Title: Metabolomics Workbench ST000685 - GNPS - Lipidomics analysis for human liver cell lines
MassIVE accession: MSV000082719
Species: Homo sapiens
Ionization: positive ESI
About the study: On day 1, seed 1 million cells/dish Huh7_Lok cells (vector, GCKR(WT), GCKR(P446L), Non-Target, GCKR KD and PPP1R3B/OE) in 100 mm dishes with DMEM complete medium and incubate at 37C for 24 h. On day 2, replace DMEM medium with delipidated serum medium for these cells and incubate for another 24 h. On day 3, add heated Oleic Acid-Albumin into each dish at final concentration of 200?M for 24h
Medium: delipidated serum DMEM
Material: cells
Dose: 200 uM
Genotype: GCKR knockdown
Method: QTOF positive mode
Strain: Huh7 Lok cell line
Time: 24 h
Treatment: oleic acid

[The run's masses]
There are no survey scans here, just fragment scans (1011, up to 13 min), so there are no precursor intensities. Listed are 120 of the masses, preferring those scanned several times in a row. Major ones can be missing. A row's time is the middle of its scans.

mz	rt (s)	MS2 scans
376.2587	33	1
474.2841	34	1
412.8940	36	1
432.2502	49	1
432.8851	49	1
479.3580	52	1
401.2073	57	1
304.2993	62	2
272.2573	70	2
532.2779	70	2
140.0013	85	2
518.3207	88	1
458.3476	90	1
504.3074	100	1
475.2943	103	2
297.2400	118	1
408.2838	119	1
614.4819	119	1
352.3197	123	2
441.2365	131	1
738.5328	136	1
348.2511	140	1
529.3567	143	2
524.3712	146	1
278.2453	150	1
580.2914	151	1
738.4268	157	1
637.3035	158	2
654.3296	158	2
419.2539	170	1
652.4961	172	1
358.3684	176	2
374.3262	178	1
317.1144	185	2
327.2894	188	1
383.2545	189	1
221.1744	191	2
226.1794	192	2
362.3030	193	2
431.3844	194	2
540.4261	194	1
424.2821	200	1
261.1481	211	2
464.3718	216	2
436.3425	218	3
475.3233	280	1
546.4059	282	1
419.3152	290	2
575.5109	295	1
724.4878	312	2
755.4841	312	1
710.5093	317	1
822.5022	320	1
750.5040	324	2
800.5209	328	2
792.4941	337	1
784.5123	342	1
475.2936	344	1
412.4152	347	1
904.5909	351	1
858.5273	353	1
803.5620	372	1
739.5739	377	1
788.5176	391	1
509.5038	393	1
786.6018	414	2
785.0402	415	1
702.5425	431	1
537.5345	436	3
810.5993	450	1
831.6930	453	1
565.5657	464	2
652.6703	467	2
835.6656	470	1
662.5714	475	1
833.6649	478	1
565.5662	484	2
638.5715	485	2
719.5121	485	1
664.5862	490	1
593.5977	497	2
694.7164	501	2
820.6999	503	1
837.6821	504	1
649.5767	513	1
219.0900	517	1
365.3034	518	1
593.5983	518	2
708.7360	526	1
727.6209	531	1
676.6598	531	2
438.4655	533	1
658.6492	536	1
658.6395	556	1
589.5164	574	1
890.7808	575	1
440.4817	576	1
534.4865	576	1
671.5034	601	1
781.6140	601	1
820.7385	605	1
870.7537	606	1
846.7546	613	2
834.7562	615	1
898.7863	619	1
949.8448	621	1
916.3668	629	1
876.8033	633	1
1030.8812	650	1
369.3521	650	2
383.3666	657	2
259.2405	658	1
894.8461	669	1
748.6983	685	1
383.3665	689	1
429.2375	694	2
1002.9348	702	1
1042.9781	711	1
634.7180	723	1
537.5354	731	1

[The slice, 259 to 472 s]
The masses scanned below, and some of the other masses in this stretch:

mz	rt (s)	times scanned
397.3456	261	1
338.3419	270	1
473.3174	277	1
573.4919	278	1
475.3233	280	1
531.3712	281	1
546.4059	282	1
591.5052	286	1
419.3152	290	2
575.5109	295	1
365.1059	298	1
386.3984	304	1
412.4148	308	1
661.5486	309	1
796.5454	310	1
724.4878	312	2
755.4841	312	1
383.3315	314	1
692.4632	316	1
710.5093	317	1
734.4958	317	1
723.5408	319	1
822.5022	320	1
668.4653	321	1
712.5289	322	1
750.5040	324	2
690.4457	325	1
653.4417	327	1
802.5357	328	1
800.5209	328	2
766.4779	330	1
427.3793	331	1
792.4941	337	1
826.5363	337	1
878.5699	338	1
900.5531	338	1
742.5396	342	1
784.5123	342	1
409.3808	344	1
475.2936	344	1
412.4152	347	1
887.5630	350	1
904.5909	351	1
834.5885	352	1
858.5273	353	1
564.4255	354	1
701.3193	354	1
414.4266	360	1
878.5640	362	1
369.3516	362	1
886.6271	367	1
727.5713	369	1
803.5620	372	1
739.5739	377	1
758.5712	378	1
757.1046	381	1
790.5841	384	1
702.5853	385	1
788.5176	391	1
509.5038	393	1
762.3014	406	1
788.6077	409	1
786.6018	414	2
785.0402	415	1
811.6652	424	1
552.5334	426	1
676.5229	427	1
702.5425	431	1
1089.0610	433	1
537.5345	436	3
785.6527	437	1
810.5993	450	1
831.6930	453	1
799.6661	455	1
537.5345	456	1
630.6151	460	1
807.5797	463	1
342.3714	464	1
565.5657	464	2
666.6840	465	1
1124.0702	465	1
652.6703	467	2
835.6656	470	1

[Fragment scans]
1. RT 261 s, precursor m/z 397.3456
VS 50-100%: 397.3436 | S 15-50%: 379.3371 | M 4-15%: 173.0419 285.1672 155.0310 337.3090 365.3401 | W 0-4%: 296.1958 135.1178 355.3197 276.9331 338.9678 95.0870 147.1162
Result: Tentative composition C28H45O+.

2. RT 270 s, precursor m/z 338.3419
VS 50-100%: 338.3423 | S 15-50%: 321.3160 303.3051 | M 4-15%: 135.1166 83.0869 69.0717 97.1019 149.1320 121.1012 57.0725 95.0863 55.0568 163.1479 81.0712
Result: The ion is C22H44NO+. Confidence 1.00. Class: Fatty Acyls.
Annotated peaks: 338.3423 precursor; 321.3160 C22H41O+ (NH3 lost); 303.3051 C22H39+ (H2O + NH3 lost); 163.1479 C12H19+; 149.1320 C11H17+; 135.1166 C10H15+; 121.1012 C9H13+; 97.1019 C7H13+; 95.0863 C7H11+

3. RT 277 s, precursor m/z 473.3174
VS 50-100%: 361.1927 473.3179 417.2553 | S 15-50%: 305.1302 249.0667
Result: Ion C29H46O3P+, likely [M+H]+ of C29H45O3P; structure open. Confidence 0.92. Class: Benzene and substituted derivatives.
Structure candidates for C29H45O3P [M+H]+, most likely first: CC(C)(C)c1ccc(OP(C)(=O)Oc2ccc(C(C)(C)C)cc2C(C)(C)C)c(C(C)(C)C)c1 25%; bis(2,4-ditert-butylphenyl) methyl phosphite, COP(Oc1ccc(C(C)(C)C)cc1C(C)(C)C)Oc1ccc(C(C)(C)C)cc1C(C)(C)C 14%; Cc1cc(C(C)(C)C)c(OP(O)Oc2ccc(C(C)(C)C)cc2C(C)(C)C)c(C(C)(C)C)c1 11%; not listed 50%
Annotated peaks: 473.3179 precursor; 417.2553 C25H38O3P+ (C4H8 lost); 361.1927 C21H30O3P+; 305.1302 C17H22O3P+; 249.0667 C13H14O3P+

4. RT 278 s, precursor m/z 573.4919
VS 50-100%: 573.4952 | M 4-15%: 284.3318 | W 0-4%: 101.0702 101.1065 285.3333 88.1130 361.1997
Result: By mass alone: 101.1065 C5H13N2+, 101.0702 C4H9N2O+, 88.1130 C5H14N+. No formula scored well. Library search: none.

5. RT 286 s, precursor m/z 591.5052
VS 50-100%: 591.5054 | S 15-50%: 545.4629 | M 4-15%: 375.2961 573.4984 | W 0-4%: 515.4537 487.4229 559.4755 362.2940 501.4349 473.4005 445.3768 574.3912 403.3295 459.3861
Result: Mass differences fit CH4O to 559.4755, C2H6O to 545.4629. No formula scored well. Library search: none.

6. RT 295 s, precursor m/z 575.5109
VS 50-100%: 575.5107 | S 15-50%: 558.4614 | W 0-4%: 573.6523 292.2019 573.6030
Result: Tentative composition C34H68N2NaO3+. Another ion of the same compound would help confirm this.

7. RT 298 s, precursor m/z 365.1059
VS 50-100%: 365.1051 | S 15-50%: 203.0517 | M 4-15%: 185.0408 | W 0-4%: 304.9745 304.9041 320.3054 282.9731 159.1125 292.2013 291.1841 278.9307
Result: Ion C12H22NaO11+, likely [M+Na]+ of C12H22O11; structure open. Confidence 0.82.
Annotated peaks: 365.1051 precursor; 203.0517 C6H12NaO6+; 185.0408 C6H10NaO5+

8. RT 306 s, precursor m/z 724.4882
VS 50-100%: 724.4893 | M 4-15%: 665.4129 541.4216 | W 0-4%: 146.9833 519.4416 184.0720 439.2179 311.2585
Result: Ion C38H72NNaO8P+, likely [M+Na]+ of C38H72NO8P; structure open. Confidence 0.99. Class: Glycerophospholipids.
Annotated peaks: 724.4893 precursor; 665.4129 C35H63NaO8P+ (C3H9N lost); 519.4416 C33H59O4+; 146.9833 C4H4O4P+

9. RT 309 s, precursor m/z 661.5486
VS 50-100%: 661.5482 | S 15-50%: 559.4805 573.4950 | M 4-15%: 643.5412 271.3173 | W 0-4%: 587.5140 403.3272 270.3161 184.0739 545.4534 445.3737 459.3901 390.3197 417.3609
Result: Formula candidates: C40H73N2O5+, score 0.53. Top candidate: [M+H]+ of C40H72N2O5. Assuming C40H73N2O5+: peaks explained: 643.5412 C40H71N2O4+, 587.5140 C37H67N2O3+, 573.4950 C36H65N2O3+, 559.4805 C35H63N2O3+, 545.4534 C35H61O4+, 390.3197 C21H44NO5+, 270.3161 C18H40N+. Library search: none.

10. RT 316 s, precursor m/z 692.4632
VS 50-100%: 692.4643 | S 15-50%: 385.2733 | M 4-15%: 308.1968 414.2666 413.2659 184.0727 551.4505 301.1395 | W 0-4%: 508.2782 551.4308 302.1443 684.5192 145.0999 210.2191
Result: The ion is C39H67NO7P+. Confidence 0.92. Class: Glycerophospholipids.
Annotated peaks: 692.4643 precursor; 508.2782 C27H43NO6P+; 308.1968 C14H31NO4P+; 301.1395 C11H26O7P+; 184.0727 C5H15NO4P+

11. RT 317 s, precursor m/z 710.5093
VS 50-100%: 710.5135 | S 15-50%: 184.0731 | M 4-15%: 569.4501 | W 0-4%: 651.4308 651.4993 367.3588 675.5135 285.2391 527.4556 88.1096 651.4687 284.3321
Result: Likely the lipid PC O-32:5 (C40H72NO7P, [M+H]+). Confidence 0.80.
Annotated peaks: 710.5135 precursor; 367.3588 C24H47O2+; 184.0731 C5H15NO4P+

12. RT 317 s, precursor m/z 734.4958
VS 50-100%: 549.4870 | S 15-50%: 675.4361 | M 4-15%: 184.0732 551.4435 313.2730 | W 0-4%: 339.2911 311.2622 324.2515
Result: [M+H]+ of PS 32:1, C38H72NO10P (rule-based lipid annotation).
Annotated peaks: 549.4870 C35H65O4+; 313.2730 C19H37O3+

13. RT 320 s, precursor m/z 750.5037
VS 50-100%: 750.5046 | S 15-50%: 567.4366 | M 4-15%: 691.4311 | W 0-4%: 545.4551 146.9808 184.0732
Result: Ion C40H74NNaO8P+, likely [M+Na]+ of C40H74NO8P; structure open. Confidence 0.98. Class: Glycerophospholipids.
Annotated peaks: 750.5046 precursor; 691.4311 C37H65NaO8P+ (C3H9N lost); 146.9808 C2H5NaO4P+

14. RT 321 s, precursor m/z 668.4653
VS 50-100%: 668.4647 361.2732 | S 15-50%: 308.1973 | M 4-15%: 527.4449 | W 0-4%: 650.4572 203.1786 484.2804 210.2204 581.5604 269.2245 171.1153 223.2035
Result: A weak lead: PE O-32:5, C37H66NO7P, [M+H]+. Confidence 0.61.
Annotated peaks: 668.4647 precursor; 650.4572 C37H65NO6P+ (H2O lost); 527.4449 C35H59O3+; 361.2732 C23H37O3+; 308.1973 C14H31NO4P+; 203.1786 C15H23+

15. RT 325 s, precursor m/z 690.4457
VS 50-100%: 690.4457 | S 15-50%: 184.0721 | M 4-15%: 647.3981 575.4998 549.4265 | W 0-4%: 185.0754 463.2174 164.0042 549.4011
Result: Appears at about the same time as scan 14, and together they fit one molecule, C37H66NO7P, as [M+H]+ there and [M+Na]+ here. So this ion is probably C37H66NNaO7P+.
Annotated peaks: 690.4457 precursor; 549.4265 C35H58NaO3+

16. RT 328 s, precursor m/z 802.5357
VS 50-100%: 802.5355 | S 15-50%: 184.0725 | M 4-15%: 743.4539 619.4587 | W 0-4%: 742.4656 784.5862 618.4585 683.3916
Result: PC 38:8, C46H76NO8P, [M+H]+; phosphatidylcholine by its class-specific fragments.
Annotated peaks: 802.5355 precursor; 184.0725 C5H15NO4P+

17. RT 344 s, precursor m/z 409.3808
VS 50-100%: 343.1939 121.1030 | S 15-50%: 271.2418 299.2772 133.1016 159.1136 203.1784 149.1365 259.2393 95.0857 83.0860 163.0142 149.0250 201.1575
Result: By mass alone: 133.1016 C10H13+, 95.0857 C7H11+, 83.0860 C6H11+. No formula scored well. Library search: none.

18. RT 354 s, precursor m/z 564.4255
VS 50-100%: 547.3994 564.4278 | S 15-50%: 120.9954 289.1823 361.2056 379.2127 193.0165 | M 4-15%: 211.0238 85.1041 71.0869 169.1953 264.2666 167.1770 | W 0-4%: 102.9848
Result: [M+NH4]+ of C30H58O6S; a weak lead is Propanoic acid, 3,3'-sulfonylbis-, didodecyl ester, CCCCCCCCCCCCOC(=O)CCS(=O)(=O)CCC(=O)OCCCCCCCCCCCC or something close to it. Confidence 0.61.
Annotated peaks: 564.4278 precursor; 547.3994 C30H59O6S+ (NH3 lost); 379.2127 C18H35O6S+; 289.1823 C15H29O3S+; 264.2666 C18H34N+; 193.0165 C6H9O5S+; 169.1953 C12H25+; 120.9954 C3H5O3S+

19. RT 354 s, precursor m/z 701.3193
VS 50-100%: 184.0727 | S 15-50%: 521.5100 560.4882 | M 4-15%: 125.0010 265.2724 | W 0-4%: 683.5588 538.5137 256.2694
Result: Formula candidates: C39H49N4O4S2+, score 0.18. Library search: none.

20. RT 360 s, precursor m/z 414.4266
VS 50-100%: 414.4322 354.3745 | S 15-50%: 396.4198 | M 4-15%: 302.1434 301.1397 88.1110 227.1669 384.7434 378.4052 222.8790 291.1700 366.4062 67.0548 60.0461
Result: Mass differences fit 2 H2O to 378.4052. By mass alone: 88.1110 C5H14N+, 67.0548 C5H7+. No formula scored well. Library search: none.

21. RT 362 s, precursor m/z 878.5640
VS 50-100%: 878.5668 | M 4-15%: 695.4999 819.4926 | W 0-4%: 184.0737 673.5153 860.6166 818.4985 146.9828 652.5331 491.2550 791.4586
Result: Ion C50H82NNaO8P+, likely [M+Na]+ of C50H82NO8P; structure open. Confidence 0.89. Class: Glycerophospholipids.
Annotated peaks: 878.5668 precursor; 819.4926 C47H73NaO8P+ (C3H9N lost); 146.9828 C4H4O4P+

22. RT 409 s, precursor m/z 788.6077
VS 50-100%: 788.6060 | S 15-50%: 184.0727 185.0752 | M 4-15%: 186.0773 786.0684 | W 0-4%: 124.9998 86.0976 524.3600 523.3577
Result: Tentative composition C44H85NO8P+. Confidence 0.88. Class: Glycerophospholipids. What was isolated is the M+2 isotope of that ion.

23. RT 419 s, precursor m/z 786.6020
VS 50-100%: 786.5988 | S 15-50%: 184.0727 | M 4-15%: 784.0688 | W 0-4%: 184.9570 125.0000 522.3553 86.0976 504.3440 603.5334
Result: phosphatidylcholine; PC 36:2; C44H84NO8P; [M+H]+. Sum composition; the individual chains are not resolved.
Annotated peaks: 786.5988 precursor; 522.3553 C26H53NO7P+; 184.0727 C5H15NO4P+; 125.0000 C2H6O4P+

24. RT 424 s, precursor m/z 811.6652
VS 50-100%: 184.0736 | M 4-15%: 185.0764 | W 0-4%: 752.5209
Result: Ion C47H92N2O6P+, likely [M+H]+ of C47H91N2O6P; structure open. Confidence 0.86. Class: Sphingolipids.
Annotated peaks: 184.0736 C5H15NO4P+

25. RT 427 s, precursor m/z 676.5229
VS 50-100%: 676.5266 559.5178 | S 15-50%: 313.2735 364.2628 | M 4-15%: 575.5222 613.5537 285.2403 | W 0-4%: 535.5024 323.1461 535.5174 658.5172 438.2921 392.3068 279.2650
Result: Ion C37H75NO7P+, likely [M+H]+ of C37H74NO7P; structure open. Confidence 0.80. Class: Glycerophospholipids.
Annotated peaks: 676.5266 precursor; 658.5172 C37H73NO6P+ (H2O lost); 559.5178 C34H72O3P+; 313.2735 C19H37O3+; 285.2403 C17H33O3+

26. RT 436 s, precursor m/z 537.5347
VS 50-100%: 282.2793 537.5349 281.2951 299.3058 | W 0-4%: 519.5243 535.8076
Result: Ion C34H69N2O2+, likely [M+H]+ of C34H68N2O2; structure open. Confidence 0.99. Class: Fatty Acyls.
Structure candidates for C34H68N2O2 [M+H]+, most likely first: N-[2-(hexadecanoylamino)ethyl]hexadecanamide, CCCCCCCCCCCCCCCC(=O)NCCNC(=O)CCCCCCCCCCCCCCC 62%; 2-hexyl-N-[2-(2-hexyldecanoylamino)ethyl]decanamide, CCCCCCCCC(CCCCCC)C(=O)NCCNC(=O)C(CCCCCC)CCCCCCCC 4%; not listed 34%
Annotated peaks: 537.5349 precursor; 299.3058 C18H39N2O+; 282.2793 C18H36NO+; 281.2951 C18H37N2+

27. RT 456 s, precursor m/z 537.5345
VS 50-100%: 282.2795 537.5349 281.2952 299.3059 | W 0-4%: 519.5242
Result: Ion C34H69N2O2+, likely [M+H]+ of C34H68N2O2; structure open. Confidence 0.99. Class: Fatty Acyls.
Structure candidates for C34H68N2O2 [M+H]+, most likely first: N-[2-(hexadecanoylamino)ethyl]hexadecanamide, CCCCCCCCCCCCCCCC(=O)NCCNC(=O)CCCCCCCCCCCCCCC 62%; 2-hexyl-N-[2-(2-hexyldecanoylamino)ethyl]decanamide, CCCCCCCCC(CCCCCC)C(=O)NCCNC(=O)C(CCCCCC)CCCCCCCC 4%; not listed 34%
Annotated peaks: 537.5349 precursor; 299.3059 C18H39N2O+; 282.2795 C18H36NO+; 281.2952 C18H37N2+

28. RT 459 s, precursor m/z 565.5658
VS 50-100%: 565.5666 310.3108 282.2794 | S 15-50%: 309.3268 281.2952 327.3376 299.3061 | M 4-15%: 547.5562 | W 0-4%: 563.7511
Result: The ion is C36H73N2O2+. Confidence 1.00. Class: Fatty Acyls.
Annotated peaks: 565.5666 precursor; 547.5562 C36H71N2O+ (H2O lost); 327.3376 C20H43N2O+; 310.3108 C20H40NO+; 309.3268 C20H41N2+; 299.3061 C18H39N2O+; 282.2794 C18H36NO+; 281.2952 C18H37N2+

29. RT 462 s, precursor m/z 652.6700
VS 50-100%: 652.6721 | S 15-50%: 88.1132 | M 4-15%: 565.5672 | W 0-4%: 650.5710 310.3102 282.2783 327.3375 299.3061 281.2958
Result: By mass alone: 88.1132 C5H14N+. Formula candidates: C46H86N+, score 0.18. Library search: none.

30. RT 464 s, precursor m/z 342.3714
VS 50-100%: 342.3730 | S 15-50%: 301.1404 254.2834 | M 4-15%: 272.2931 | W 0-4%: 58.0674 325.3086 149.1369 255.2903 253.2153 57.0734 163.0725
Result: Tentative composition C22H48NO+.

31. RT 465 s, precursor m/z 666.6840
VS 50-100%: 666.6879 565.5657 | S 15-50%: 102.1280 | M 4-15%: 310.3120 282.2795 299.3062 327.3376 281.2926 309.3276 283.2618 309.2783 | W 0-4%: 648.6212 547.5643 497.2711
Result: By mass alone: 102.1280 C6H16N+. Formula candidates: C42H88N3O2+, score 0.09. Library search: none.

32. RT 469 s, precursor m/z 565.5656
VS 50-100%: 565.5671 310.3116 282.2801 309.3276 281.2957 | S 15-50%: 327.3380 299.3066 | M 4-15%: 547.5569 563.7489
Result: [M+H]+ of C36H72N2O2; a weak lead is N-[2-(hexadecanoylamino)ethyl]octadecanamide, CCCCCCCCCCCCCCCCCC(=O)NCCNC(=O)CCCCCCCCCCCCCCC or something close to it. Confidence 0.57. Class: Fatty Acyls.
Annotated peaks: 565.5671 precursor; 547.5569 C36H71N2O+ (H2O lost); 327.3380 C20H43N2O+; 310.3116 C20H40NO+; 309.3276 C20H41N2+; 299.3066 C18H39N2O+; 282.2801 C18H36NO+; 281.2957 C18H37N2+

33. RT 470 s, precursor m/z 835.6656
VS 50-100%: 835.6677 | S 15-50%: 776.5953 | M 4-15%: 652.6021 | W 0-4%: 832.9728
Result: Likely the lipid SM 42:2;O2 (C47H93N2O6P, [M+Na]+). Confidence 0.82.
Annotated peaks: 835.6677 precursor; 776.5953 C44H84NNaO6P+ (C3H9N lost)

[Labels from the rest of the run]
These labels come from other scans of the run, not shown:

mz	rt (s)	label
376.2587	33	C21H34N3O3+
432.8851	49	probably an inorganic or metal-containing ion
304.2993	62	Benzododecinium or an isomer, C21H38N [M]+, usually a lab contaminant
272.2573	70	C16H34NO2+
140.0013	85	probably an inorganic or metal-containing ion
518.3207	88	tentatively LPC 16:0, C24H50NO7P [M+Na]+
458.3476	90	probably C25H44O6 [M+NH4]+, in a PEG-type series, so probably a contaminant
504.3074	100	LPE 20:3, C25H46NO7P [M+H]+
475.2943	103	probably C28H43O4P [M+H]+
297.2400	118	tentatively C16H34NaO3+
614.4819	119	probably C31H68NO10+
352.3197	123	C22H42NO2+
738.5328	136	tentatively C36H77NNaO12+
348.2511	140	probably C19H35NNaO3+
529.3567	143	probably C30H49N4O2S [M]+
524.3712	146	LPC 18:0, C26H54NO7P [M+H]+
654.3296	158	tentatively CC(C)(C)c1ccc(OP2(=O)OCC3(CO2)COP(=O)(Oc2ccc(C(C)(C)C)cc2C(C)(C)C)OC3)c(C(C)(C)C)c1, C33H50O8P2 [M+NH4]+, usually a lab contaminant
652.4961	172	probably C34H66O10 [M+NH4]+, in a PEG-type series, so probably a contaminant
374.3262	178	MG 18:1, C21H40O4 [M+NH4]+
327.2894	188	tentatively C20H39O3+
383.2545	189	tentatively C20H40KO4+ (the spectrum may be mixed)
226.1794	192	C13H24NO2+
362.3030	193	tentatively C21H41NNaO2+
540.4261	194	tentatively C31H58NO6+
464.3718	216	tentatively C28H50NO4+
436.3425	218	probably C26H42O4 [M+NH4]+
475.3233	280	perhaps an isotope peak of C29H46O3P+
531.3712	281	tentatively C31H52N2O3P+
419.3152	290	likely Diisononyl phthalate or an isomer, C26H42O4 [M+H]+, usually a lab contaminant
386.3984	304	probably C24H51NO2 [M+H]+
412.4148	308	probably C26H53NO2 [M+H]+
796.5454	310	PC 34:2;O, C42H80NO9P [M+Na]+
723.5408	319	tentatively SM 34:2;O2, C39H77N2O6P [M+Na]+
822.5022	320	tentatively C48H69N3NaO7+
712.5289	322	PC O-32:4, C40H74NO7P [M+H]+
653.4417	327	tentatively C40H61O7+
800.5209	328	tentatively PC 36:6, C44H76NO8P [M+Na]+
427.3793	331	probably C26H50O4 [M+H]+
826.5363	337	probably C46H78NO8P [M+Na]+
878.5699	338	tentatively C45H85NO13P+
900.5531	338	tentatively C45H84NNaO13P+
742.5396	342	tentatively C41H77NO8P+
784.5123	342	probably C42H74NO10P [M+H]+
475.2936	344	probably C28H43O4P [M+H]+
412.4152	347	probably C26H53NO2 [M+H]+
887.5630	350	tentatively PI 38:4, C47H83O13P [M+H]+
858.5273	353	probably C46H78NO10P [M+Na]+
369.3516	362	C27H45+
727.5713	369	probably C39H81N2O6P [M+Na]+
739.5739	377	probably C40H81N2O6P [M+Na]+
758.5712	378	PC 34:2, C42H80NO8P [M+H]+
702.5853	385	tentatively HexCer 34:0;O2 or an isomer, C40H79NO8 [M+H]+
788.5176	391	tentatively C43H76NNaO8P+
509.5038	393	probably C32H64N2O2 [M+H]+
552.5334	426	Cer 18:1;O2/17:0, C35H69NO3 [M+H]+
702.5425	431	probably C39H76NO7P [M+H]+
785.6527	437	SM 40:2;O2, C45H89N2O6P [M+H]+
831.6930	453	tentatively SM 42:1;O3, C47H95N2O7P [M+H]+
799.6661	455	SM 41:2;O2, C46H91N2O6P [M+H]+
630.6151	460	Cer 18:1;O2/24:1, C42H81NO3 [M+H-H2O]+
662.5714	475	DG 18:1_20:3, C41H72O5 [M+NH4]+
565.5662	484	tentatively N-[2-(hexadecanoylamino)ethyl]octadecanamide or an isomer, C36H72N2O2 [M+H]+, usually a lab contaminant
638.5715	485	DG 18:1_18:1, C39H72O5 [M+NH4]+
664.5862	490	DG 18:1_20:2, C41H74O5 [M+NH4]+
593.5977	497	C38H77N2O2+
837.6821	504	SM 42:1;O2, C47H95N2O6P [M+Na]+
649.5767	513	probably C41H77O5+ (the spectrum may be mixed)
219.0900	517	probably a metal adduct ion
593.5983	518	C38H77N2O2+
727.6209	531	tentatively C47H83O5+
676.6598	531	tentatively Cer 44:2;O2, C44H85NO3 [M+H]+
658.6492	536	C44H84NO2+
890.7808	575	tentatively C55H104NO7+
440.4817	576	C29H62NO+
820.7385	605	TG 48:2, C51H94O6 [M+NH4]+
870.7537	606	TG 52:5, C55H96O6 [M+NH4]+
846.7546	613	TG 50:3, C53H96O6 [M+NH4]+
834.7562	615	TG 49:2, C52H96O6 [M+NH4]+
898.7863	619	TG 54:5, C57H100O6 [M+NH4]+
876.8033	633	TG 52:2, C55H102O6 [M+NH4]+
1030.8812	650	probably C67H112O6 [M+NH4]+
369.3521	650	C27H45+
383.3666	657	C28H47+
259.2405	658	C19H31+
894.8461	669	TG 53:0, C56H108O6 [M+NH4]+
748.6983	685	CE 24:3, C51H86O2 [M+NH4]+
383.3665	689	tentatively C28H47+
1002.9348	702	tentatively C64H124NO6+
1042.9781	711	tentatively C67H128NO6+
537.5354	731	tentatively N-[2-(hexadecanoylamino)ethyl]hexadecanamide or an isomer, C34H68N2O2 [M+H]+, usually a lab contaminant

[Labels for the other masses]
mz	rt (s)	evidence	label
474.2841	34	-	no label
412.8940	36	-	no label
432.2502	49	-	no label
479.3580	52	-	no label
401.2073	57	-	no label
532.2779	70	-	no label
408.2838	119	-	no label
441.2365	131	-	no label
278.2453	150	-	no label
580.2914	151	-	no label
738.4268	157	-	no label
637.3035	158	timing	probably [M+H]+ of the molecule that gives 654.3296 (C33H50O8P2), usually a lab contaminant
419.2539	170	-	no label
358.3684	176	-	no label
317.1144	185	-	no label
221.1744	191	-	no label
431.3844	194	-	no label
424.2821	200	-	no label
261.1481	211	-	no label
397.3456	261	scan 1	tentatively C28H45O+
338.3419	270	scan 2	C22H44NO+
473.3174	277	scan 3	probably C29H45O3P [M+H]+
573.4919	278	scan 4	no label
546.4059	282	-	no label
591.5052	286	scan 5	no label
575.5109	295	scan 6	tentatively C34H68N2NaO3+
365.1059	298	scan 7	probably C12H22O11 [M+Na]+
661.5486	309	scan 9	no label
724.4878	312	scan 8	probably C38H72NO8P [M+Na]+
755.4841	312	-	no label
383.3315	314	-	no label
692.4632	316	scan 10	C39H67NO7P+
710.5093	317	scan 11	likely PC O-32:5, C40H72NO7P [M+H]+
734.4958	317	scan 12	PS 32:1, C38H72NO10P [M+H]+
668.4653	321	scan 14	tentatively PE O-32:5, C37H66NO7P [M+H]+
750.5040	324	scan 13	probably C40H74NO8P [M+Na]+
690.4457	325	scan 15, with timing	probably [M+Na]+ of the molecule that gives 668.4653 (tentatively PE O-32:5)
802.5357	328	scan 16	PC 38:8, C46H76NO8P [M+H]+
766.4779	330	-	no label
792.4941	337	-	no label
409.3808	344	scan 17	no label
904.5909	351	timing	probably [M+NH4]+ of the molecule that gives 887.5630 (tentatively PI 38:4)
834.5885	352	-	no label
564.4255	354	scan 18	tentatively Propanoic acid, 3,3'-sulfonylbis-, didodecyl ester or an isomer, C30H58O6S [M+NH4]+, usually a lab contaminant
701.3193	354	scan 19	no label
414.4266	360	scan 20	no label
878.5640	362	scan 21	probably C50H82NO8P [M+Na]+
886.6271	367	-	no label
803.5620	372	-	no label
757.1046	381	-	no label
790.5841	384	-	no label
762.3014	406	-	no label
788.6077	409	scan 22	perhaps an isotope peak of C44H85NO8P+
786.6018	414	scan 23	PC 36:2, C44H84NO8P [M+H]+
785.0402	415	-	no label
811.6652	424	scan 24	probably C47H91N2O6P [M+H]+
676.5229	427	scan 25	probably C37H74NO7P [M+H]+
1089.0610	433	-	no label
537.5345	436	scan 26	probably C34H68N2O2 [M+H]+
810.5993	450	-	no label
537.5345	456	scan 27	probably C34H68N2O2 [M+H]+
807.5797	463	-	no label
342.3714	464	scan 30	tentatively C22H48NO+
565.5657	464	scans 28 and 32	tentatively N-[2-(hexadecanoylamino)ethyl]octadecanamide or an isomer, C36H72N2O2 [M+H]+, usually a lab contaminant
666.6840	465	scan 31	no label
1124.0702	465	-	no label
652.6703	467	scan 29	no label
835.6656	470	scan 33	likely SM 42:2;O2, C47H93N2O6P [M+Na]+
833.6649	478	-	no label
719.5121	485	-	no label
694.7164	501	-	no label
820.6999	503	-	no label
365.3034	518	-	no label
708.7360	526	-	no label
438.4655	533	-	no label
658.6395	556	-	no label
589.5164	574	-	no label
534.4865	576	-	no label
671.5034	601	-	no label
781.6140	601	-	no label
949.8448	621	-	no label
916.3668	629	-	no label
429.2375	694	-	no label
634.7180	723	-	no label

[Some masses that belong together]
- At 158 s, 2 masses probably come from one molecule, tentatively CC(C)(C)c1ccc(OP2(=O)OCC3(CO2)COP(=O)(Oc2ccc(C(C)(C)C)cc2C(C)(C)C)OC3)c(C(C)(C)C)c1 (C33H50O8P2), usually a lab contaminant: 654.3296 [M+NH4]+ and 637.3035 [M+H]+.
- At 321 s, 2 masses probably come from one molecule, tentatively PE O-32:5 (C37H66NO7P): 668.4653 [M+H]+ and 690.4457 [M+Na]+.
- At 350 s, 2 masses probably come from one molecule, tentatively PI 38:4 (C47H83O13P): 887.5630 [M+H]+ and 904.5909 [M+NH4]+.